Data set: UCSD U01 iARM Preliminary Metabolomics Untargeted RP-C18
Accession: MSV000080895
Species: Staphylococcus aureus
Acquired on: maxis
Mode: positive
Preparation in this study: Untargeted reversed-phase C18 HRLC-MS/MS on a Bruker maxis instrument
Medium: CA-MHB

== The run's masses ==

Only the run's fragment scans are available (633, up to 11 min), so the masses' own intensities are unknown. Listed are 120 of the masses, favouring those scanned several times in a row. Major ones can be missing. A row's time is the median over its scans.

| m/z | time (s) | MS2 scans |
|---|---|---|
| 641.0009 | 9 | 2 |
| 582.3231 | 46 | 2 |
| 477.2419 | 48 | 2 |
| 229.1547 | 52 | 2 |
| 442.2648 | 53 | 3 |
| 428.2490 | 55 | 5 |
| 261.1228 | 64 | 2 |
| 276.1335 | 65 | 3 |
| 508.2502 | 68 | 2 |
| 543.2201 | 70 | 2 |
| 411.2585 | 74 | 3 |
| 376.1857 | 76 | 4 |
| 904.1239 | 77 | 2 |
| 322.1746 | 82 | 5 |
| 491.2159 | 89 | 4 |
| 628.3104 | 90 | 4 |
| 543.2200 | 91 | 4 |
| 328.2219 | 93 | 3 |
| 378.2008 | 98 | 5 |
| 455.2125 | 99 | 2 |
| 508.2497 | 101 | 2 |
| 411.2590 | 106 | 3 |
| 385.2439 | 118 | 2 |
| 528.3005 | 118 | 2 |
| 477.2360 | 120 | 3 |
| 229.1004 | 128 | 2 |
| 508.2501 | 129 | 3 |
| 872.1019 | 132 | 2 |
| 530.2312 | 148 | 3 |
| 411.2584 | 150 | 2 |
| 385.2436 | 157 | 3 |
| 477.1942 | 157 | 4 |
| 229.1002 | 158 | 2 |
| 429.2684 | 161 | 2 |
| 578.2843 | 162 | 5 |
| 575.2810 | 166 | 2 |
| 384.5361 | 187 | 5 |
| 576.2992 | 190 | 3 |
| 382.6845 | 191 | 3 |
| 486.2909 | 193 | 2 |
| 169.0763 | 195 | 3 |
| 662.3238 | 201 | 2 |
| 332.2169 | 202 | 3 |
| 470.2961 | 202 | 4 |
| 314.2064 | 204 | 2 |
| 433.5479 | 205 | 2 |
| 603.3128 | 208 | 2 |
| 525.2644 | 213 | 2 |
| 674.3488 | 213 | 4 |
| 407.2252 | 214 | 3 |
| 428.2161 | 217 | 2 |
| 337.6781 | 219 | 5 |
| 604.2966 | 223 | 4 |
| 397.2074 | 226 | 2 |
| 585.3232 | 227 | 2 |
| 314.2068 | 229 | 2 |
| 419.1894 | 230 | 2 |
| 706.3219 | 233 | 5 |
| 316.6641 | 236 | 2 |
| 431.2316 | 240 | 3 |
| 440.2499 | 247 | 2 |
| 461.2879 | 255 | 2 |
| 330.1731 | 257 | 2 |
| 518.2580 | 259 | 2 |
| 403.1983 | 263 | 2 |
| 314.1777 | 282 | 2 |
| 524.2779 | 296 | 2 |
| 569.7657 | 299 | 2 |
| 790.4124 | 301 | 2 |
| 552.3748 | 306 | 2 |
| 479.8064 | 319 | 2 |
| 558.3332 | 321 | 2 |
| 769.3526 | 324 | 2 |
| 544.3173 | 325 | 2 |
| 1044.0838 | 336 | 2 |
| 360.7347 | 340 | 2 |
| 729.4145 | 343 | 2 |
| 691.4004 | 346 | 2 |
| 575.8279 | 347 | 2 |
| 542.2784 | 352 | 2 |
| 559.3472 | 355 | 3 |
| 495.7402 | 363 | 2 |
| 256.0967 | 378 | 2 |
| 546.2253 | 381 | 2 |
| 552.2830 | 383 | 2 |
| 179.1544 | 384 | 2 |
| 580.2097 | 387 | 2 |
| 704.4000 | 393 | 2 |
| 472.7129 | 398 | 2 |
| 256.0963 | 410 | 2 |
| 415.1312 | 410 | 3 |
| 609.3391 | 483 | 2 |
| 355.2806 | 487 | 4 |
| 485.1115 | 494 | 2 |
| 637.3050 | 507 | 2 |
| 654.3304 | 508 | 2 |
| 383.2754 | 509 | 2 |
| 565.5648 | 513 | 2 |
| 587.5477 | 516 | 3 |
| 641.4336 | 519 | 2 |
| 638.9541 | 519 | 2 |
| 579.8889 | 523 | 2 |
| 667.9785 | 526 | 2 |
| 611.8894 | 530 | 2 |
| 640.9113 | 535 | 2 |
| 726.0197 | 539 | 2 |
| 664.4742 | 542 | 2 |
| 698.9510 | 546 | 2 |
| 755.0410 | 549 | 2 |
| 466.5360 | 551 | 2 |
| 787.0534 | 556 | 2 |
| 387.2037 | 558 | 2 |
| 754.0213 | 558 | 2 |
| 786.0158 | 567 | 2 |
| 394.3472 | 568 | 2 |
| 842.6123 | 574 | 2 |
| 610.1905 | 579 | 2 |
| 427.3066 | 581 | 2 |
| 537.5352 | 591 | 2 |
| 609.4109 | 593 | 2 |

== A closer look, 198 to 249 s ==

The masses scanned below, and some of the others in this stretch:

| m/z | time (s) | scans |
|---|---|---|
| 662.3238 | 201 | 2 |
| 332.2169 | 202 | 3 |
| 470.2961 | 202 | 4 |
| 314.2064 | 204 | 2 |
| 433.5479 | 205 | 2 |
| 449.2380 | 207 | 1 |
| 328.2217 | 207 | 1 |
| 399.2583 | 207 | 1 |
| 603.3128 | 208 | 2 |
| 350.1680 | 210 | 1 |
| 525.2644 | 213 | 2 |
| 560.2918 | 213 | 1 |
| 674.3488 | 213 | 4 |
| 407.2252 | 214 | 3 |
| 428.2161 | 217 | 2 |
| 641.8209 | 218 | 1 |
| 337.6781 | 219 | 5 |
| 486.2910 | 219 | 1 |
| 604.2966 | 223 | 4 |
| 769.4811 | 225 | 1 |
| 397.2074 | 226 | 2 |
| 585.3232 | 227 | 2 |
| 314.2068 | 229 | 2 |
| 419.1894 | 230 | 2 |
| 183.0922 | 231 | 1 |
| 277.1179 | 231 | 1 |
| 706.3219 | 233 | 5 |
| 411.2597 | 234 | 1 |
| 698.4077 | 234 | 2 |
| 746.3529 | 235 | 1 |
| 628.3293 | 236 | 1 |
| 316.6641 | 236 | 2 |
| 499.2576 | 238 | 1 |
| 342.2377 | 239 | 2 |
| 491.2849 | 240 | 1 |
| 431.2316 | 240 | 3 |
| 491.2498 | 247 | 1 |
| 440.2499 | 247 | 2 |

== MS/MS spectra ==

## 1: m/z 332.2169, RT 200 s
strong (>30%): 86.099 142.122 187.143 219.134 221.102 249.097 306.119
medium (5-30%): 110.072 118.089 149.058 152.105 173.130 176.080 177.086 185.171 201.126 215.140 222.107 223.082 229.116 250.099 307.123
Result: C15H30N3O5+; most likely C15H29N3O5 as [M+H]+. No structure assigned. Confidence 0.96.
Fragment ions:
- m/z 110.072 C5H8N3+
- m/z 142.122 C8H16NO+ (C7H14N2O4 lost)
- m/z 149.058 C4H9N2O4+ (C11H21NO lost)
- m/z 152.105 C4H14N3O3+ (C11H16O2 lost)
- m/z 173.130 C8H17N2O2+ (C7H13NO3 lost)
- m/z 187.143 C9H19N2O2+ (C6H11NO3 lost)
- m/z 215.140 C10H19N2O3+ (C5H11NO2 lost)
- m/z 219.134 C9H19N2O4+ (C6H11NO lost)

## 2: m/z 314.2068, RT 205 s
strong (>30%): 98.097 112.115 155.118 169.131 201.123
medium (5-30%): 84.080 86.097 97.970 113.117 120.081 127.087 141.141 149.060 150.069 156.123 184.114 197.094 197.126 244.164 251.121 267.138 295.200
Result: Ion formula probably C15H28N3O4+. Confidence 0.69.
Chance of each structure for C15H27N3O4 [M+H]+:
- CC(C)CC(N)C(=O)N1CCC(C(=O)NC(C)C(=O)O)CC1 (0.10)
- not listed (0.90)
Fragment ions:
- m/z 84.080 C5H10N+
- m/z 86.097 C5H12N+
- m/z 98.097 C6H12N+
- m/z 120.081 C8H10N+ (C7H18N2O4 lost)
- m/z 127.087 C6H11N2O+ (C9H17NO3 lost)
- m/z 141.141 C8H17N2+ (C7H11NO4 lost)
- m/z 149.060 C9H9O2+
- m/z 155.118 C8H15N2O+ (C7H13NO3 lost)
- m/z 184.114 C13H14N+
- m/z 197.094 C9H13N2O3+ (C6H15NO lost)
- m/z 201.123 C9H17N2O3+ (C6H11NO lost)
- m/z 244.164 C11H22N3O3+ (C4H6O lost)

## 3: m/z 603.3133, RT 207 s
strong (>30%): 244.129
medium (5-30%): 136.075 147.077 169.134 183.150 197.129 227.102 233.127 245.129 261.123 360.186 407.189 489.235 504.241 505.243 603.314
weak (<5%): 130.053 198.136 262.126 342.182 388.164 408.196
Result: [M+H]+ of C29H42N6O8; probably CC(C)C(N)C(=O)N1CCCC1C(=O)NC(Cc1ccc(O)cc1)C(=O)N1CCCC1C(=O)NC(CCC(N)=O)C(=O)O or a near isomer. Confidence 0.76. Likely class: Polypeptides.
Fragment ions:
- m/z 136.075 C8H10NO+
- m/z 147.077 C5H11N2O3+
- m/z 169.134 C9H17N2O+
- m/z 183.150 C10H19N2O+
- m/z 197.129 C10H17N2O2+
- m/z 198.136 C8H16N5O+
- m/z 261.123 C14H17N2O3+
- m/z 360.186 C14H26N5O6+
- m/z 489.235 C24H33N4O7+ (C5H10N2O lost)
- m/z 603.314 C29H43N6O8+ (precursor)

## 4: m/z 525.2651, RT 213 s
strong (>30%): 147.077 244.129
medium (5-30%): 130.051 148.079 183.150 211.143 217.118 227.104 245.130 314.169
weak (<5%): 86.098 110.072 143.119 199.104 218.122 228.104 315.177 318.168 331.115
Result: Ion formula probably C23H37N6O8+. Confidence 0.53.
Fragment ions:
- m/z 86.098 C5H12N+
- m/z 110.072 C5H8N3+
- m/z 130.051 C5H8NO3+
- m/z 147.077 C5H11N2O3+
- m/z 183.150 C10H19N2O+

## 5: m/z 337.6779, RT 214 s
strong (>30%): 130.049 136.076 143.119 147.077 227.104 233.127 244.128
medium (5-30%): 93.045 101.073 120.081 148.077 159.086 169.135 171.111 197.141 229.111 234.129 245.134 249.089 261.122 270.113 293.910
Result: Low-mass fragments fit 101.073 C4H9N2O+.

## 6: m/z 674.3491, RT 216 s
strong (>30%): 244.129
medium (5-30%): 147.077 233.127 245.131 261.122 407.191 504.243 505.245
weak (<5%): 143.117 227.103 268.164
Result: Tentatively CC(N)C(=O)NC(C(=O)N1CCCC1C(=O)NC(Cc1ccc(O)cc1)C(=O)N1CCCC1C(=O)NC(CCC(N)=O)C(=O)O)C(C)C or a related isomer (C32H47N7O9, [M+H]+). Confidence 0.51.
Fragment ions:
- m/z 147.077 C5H11N2O3+

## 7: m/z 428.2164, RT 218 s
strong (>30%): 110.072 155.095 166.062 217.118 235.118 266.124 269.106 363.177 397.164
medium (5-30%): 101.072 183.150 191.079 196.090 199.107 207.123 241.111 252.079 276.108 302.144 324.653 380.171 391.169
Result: Low-mass fragments fit 101.072 C4H9N2O+. Candidate ion formulas, none certain: C23H30N3O5+ 0.11.

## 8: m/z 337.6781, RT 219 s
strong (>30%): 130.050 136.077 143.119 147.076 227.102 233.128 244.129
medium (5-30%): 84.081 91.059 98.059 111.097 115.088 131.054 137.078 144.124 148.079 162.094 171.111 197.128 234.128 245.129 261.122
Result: Low-mass fragments fit 115.088 C5H11N2O+, 84.081 C5H10N+.

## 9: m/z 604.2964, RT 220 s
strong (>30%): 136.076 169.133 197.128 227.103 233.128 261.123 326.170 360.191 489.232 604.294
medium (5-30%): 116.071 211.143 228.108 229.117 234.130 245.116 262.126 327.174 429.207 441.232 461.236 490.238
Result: [M+H]+ of C29H41N5O9; probably beta-casochemotide-1, CC(C)C(NC(=O)C1CCCN1C(=O)C(N)Cc1ccc(O)cc1)C(=O)NC(CCC(=O)O)C(=O)N1CCCC1C(=O)O or a near isomer. Confidence 0.72.
Fragment ions:
- m/z 116.071 C5H10NO2+
- m/z 136.076 C8H10NO+
- m/z 169.133 C9H17N2O+
- m/z 197.128 C10H17N2O2+
- m/z 227.103 C10H15N2O4+
- m/z 233.128 C13H17N2O2+
- m/z 461.236 C23H33N4O6+ (C6H9NO3 lost)
- m/z 489.232 C24H33N4O7+ (C5H9NO2 lost)
- m/z 604.294 C29H42N5O9+ (precursor)

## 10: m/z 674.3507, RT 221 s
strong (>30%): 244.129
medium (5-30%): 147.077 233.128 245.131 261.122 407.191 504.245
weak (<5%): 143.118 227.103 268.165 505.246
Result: Tentatively CC(N)C(=O)NC(C(=O)N1CCCC1C(=O)NC(Cc1ccc(O)cc1)C(=O)N1CCCC1C(=O)NC(CCC(N)=O)C(=O)O)C(C)C or a related isomer (C32H47N7O9, [M+H]+). Confidence 0.51.
Fragment ions:
- m/z 147.077 C5H11N2O3+
- m/z 233.128 C13H17N2O2+

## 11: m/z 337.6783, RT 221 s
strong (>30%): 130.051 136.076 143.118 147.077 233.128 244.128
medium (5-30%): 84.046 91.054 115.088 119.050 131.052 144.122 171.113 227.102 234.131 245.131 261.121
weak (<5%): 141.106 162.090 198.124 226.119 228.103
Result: Low-mass fragments fit 115.088 C5H11N2O+, 84.046 C4H6NO+.

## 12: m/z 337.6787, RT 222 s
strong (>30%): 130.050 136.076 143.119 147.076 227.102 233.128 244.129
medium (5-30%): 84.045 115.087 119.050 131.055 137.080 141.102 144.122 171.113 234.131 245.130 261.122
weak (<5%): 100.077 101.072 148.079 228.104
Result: Low-mass fragments fit 115.087 C5H11N2O+, 84.045 C4H6NO+.

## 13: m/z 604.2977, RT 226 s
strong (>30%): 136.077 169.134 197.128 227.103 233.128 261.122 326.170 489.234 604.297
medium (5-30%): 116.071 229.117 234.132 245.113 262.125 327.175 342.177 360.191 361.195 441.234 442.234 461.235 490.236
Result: [M+H]+ of C29H41N5O9; probably beta-casochemotide-1, CC(C)C(NC(=O)C1CCCN1C(=O)C(N)Cc1ccc(O)cc1)C(=O)NC(CCC(=O)O)C(=O)N1CCCC1C(=O)O or a near isomer. Confidence 0.73. Likely class: Polypeptides.
Fragment ions:
- m/z 116.071 C5H10NO2+
- m/z 136.077 C8H10NO+
- m/z 169.134 C9H17N2O+
- m/z 227.103 C10H15N2O4+
- m/z 245.113 C10H17N2O5+
- m/z 461.235 C24H33N2O7+ (C5H9N3O2 lost)
- m/z 489.234 C24H33N4O7+ (C5H9NO2 lost)
- m/z 604.297 C29H42N5O9+ (precursor)

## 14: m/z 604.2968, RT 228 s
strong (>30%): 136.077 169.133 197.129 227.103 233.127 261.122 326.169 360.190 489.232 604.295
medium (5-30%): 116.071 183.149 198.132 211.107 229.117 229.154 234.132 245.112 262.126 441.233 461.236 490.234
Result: [M+H]+ of C29H41N5O9; probably beta-casochemotide-1, CC(C)C(NC(=O)C1CCCN1C(=O)C(N)Cc1ccc(O)cc1)C(=O)NC(CCC(=O)O)C(=O)N1CCCC1C(=O)O or a near isomer. Confidence 0.73. Likely class: Polypeptides.
Fragment ions:
- m/z 116.071 C5H10NO2+
- m/z 136.077 C8H10NO+
- m/z 169.133 C9H17N2O+
- m/z 183.149 C10H19N2O+
- m/z 197.129 C10H17N2O2+
- m/z 227.103 C10H15N2O4+
- m/z 229.154 C11H21N2O3+
- m/z 461.236 C23H33N4O6+ (C6H9NO3 lost)
- m/z 489.232 C24H33N4O7+ (C5H9NO2 lost)
- m/z 604.295 C29H42N5O9+ (precursor)

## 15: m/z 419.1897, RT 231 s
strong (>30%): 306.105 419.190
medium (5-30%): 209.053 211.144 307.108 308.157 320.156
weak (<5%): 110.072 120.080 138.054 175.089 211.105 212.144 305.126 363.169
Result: C18H28N4NaO6+; most likely C18H28N4O6 as [M+Na]+. No structure assigned. Confidence 0.85.
Chance of each structure for C18H28N4O6 [M+Na]+:
- CCC(C)C(NC(=O)C1CCCN1C(=O)CNC(=O)C1CCC(=O)N1)C(=O)O (in silico) (0.15)
- CC(C)CC(NC(=O)C1CCCN1C(=O)CNC(=O)C1CCC(=O)N1)C(=O)O (in silico) (0.05)
- not listed (0.80)
Fragment ions:
- m/z 110.072 C5H8N3+
- m/z 306.105 C12H17N3NaO5+ (C6H11NO lost)
- m/z 308.157 C13H23N3NaO4+ (C5H5NO2 lost)
- m/z 320.156 C14H23N3NaO4+ (C4H5NO2 lost)
- m/z 419.190 C18H28N4NaO6+ (precursor)

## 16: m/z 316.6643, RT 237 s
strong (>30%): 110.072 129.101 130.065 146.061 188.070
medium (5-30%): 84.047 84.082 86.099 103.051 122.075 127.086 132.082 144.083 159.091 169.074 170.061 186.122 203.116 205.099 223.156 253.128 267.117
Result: Low-mass fragments fit 84.082 C5H10N+.

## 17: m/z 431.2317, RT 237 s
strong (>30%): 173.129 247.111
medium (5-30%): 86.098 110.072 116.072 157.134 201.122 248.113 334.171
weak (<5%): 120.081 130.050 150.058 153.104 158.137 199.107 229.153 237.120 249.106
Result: Tentatively CSCCC(NC(=O)C1CCCN1C(=O)C(CC(C)C)NC(=O)C(C)N)C(=O)O or a related isomer (C19H34N4O5S, [M+H]+). Confidence 0.52. Likely class: Polypeptides.
Fragment ions:
- m/z 86.098 C5H12N+
- m/z 110.072 C5H8N3+
- m/z 116.072 C5H10NO2+
- m/z 150.058 C5H12NO2S+
- m/z 157.134 C8H17N2O+
- m/z 173.129 C8H17N2O2+
- m/z 199.107 C9H15N2O3+
- m/z 201.122 C9H17N2O3+
- m/z 229.153 C11H21N2O3+
- m/z 247.111 C10H19N2O3S+ (C9H16N2O2 lost)
- m/z 334.171 C15H28NO5S+ (C4H7N3 lost)

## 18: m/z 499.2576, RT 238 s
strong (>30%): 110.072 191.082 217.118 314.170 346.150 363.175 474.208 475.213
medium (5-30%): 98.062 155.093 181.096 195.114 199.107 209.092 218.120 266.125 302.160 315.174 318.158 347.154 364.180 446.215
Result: No annotation.

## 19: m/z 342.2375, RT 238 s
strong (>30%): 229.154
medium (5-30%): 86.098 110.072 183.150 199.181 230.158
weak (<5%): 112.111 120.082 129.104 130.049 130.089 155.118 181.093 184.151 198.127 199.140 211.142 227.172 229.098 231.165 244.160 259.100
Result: [M+H]+ of C17H31N3O4; probably diprotin A, CCC(C)C(N)C(=O)N1CCCC1C(=O)NC(C(=O)O)C(C)CC or a near isomer. Confidence 0.89.
Chance of each structure for C17H31N3O4 [M+H]+:
- diprotin A, CCC(C)C(N)C(=O)N1CCCC1C(=O)NC(C(=O)O)C(C)CC (0.31)
- Leu-Pro-Ile, CCC(C)C(NC(=O)C1CCCN1C(=O)C(N)CC(C)C)C(=O)O (0.06)
- Ile-Pro-Leu, CCC(C)C(N)C(=O)N1CCCC1C(=O)NC(CC(C)C)C(=O)O (0.04)
- Leu-Pro-Leu, CC(C)CC(N)C(=O)N1CCCC1C(=O)NC(CC(C)C)C(=O)O (0.03)
- not listed (0.56)
Fragment ions:
- m/z 86.098 C5H12N+
- m/z 110.072 C5H8N3+
- m/z 183.150 C10H19N2O+ (C7H13NO3 lost)
- m/z 199.181 C11H23N2O+ (C6H9NO3 lost)
- m/z 229.154 C11H21N2O3+ (C6H11NO lost)

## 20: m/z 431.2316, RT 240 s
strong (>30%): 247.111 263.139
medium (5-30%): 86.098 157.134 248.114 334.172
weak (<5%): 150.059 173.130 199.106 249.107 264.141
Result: Tentatively CSCCC(NC(=O)C1CCCN1C(=O)C(CC(C)C)NC(=O)C(C)N)C(=O)O or a related isomer (C19H34N4O5S, [M+H]+). Confidence 0.52. Likely class: Polypeptides.
Fragment ions:
- m/z 86.098 C5H12N+
- m/z 150.059 C5H12NO2S+
- m/z 157.134 C8H17N2O+
- m/z 247.111 C10H19N2O3S+ (C9H16N2O2 lost)

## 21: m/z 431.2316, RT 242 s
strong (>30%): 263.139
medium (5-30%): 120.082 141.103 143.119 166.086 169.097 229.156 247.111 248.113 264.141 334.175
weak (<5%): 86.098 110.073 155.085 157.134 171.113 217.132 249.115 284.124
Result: Tentatively CSCCC(NC(=O)C1CCCN1C(=O)C(CC(C)C)NC(=O)C(C)N)C(=O)O or a related isomer (C19H34N4O5S, [M+H]+). This scan alone may not settle the call. Confidence 0.51.
Fragment ions:
- m/z 120.082 C8H10N+
- m/z 141.103 C7H13N2O+
- m/z 143.119 C7H15N2O+
- m/z 155.085 C12H11+
- m/z 157.134 C8H17N2O+
- m/z 166.086 C9H12NO2+
- m/z 169.097 C8H13N2O2+
- m/z 229.156 C11H21N2O3+
- m/z 247.111 C10H19N2O3S+ (C9H16N2O2 lost)
- m/z 334.175 C17H24N3O4+

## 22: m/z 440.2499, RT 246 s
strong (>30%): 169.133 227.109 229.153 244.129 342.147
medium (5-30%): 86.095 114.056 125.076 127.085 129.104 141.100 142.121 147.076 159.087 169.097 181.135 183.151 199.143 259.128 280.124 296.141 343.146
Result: Low-mass fragments fit 129.104 C6H13N2O+, 114.056 C5H8NO2+, 86.095 C5H12N+.

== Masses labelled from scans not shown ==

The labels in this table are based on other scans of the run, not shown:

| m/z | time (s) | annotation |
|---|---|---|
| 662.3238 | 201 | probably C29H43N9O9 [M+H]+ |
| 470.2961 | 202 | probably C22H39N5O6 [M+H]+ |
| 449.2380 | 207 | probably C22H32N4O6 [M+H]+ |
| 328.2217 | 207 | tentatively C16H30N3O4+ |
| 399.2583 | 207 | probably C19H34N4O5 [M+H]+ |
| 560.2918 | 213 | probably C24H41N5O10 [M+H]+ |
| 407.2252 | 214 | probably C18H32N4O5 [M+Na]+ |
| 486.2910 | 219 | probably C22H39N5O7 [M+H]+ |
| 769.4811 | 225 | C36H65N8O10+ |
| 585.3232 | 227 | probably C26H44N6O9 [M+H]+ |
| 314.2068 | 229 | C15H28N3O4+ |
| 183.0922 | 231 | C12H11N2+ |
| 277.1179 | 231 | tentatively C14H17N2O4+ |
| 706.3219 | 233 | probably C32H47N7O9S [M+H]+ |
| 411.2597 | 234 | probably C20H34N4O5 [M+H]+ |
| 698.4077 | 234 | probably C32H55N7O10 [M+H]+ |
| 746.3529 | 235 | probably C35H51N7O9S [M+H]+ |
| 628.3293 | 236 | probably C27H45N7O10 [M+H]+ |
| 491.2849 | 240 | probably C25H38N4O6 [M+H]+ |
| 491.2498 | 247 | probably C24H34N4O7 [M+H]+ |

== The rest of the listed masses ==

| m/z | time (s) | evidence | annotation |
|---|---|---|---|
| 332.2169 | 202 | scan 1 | probably C15H29N3O5 [M+H]+ |
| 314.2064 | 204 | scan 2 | tentatively C15H28N3O4+ |
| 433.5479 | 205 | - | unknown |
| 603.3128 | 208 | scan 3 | likely CC(C)C(N)C(=O)N1CCCC1C(=O)NC(Cc1ccc(O)cc1)C(=O)N1CCCC1C(=O)NC(CCC(N)=O)C(=O)O or an isomer, C29H42N6O8 [M+H]+ |
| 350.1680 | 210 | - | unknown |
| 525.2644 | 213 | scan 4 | tentatively C23H37N6O8+ |
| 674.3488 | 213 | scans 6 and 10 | tentatively CC(N)C(=O)NC(C(=O)N1CCCC1C(=O)NC(Cc1ccc(O)cc1)C(=O)N1CCCC1C(=O)NC(CCC(N)=O)C(=O)O)C(C)C or an isomer, C32H47N7O9 [M+H]+ |
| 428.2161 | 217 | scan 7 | unknown |
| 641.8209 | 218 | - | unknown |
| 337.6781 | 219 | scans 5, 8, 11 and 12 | unknown |
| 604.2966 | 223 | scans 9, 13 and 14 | likely beta-casochemotide-1 or an isomer, C29H41N5O9 [M+H]+ |
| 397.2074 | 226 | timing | probably [M+H]+ of the molecule that gives 419.1894 (C18H28N4O6) |
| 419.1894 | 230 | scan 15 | probably C18H28N4O6 [M+Na]+ |
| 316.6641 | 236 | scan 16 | unknown |
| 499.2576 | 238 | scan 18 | unknown |
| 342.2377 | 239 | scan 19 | likely diprotin A or an isomer, C17H31N3O4 [M+H]+ |
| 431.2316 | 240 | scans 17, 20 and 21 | tentatively CSCCC(NC(=O)C1CCCN1C(=O)C(CC(C)C)NC(=O)C(C)N)C(=O)O or an isomer, C19H34N4O5S [M+H]+ |
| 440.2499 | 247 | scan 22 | unknown |

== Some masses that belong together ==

- At 230 s, 2 masses probably come from one molecule, C18H28N4O6: 419.1894 [M+Na]+ and 397.2074 [M+H]+.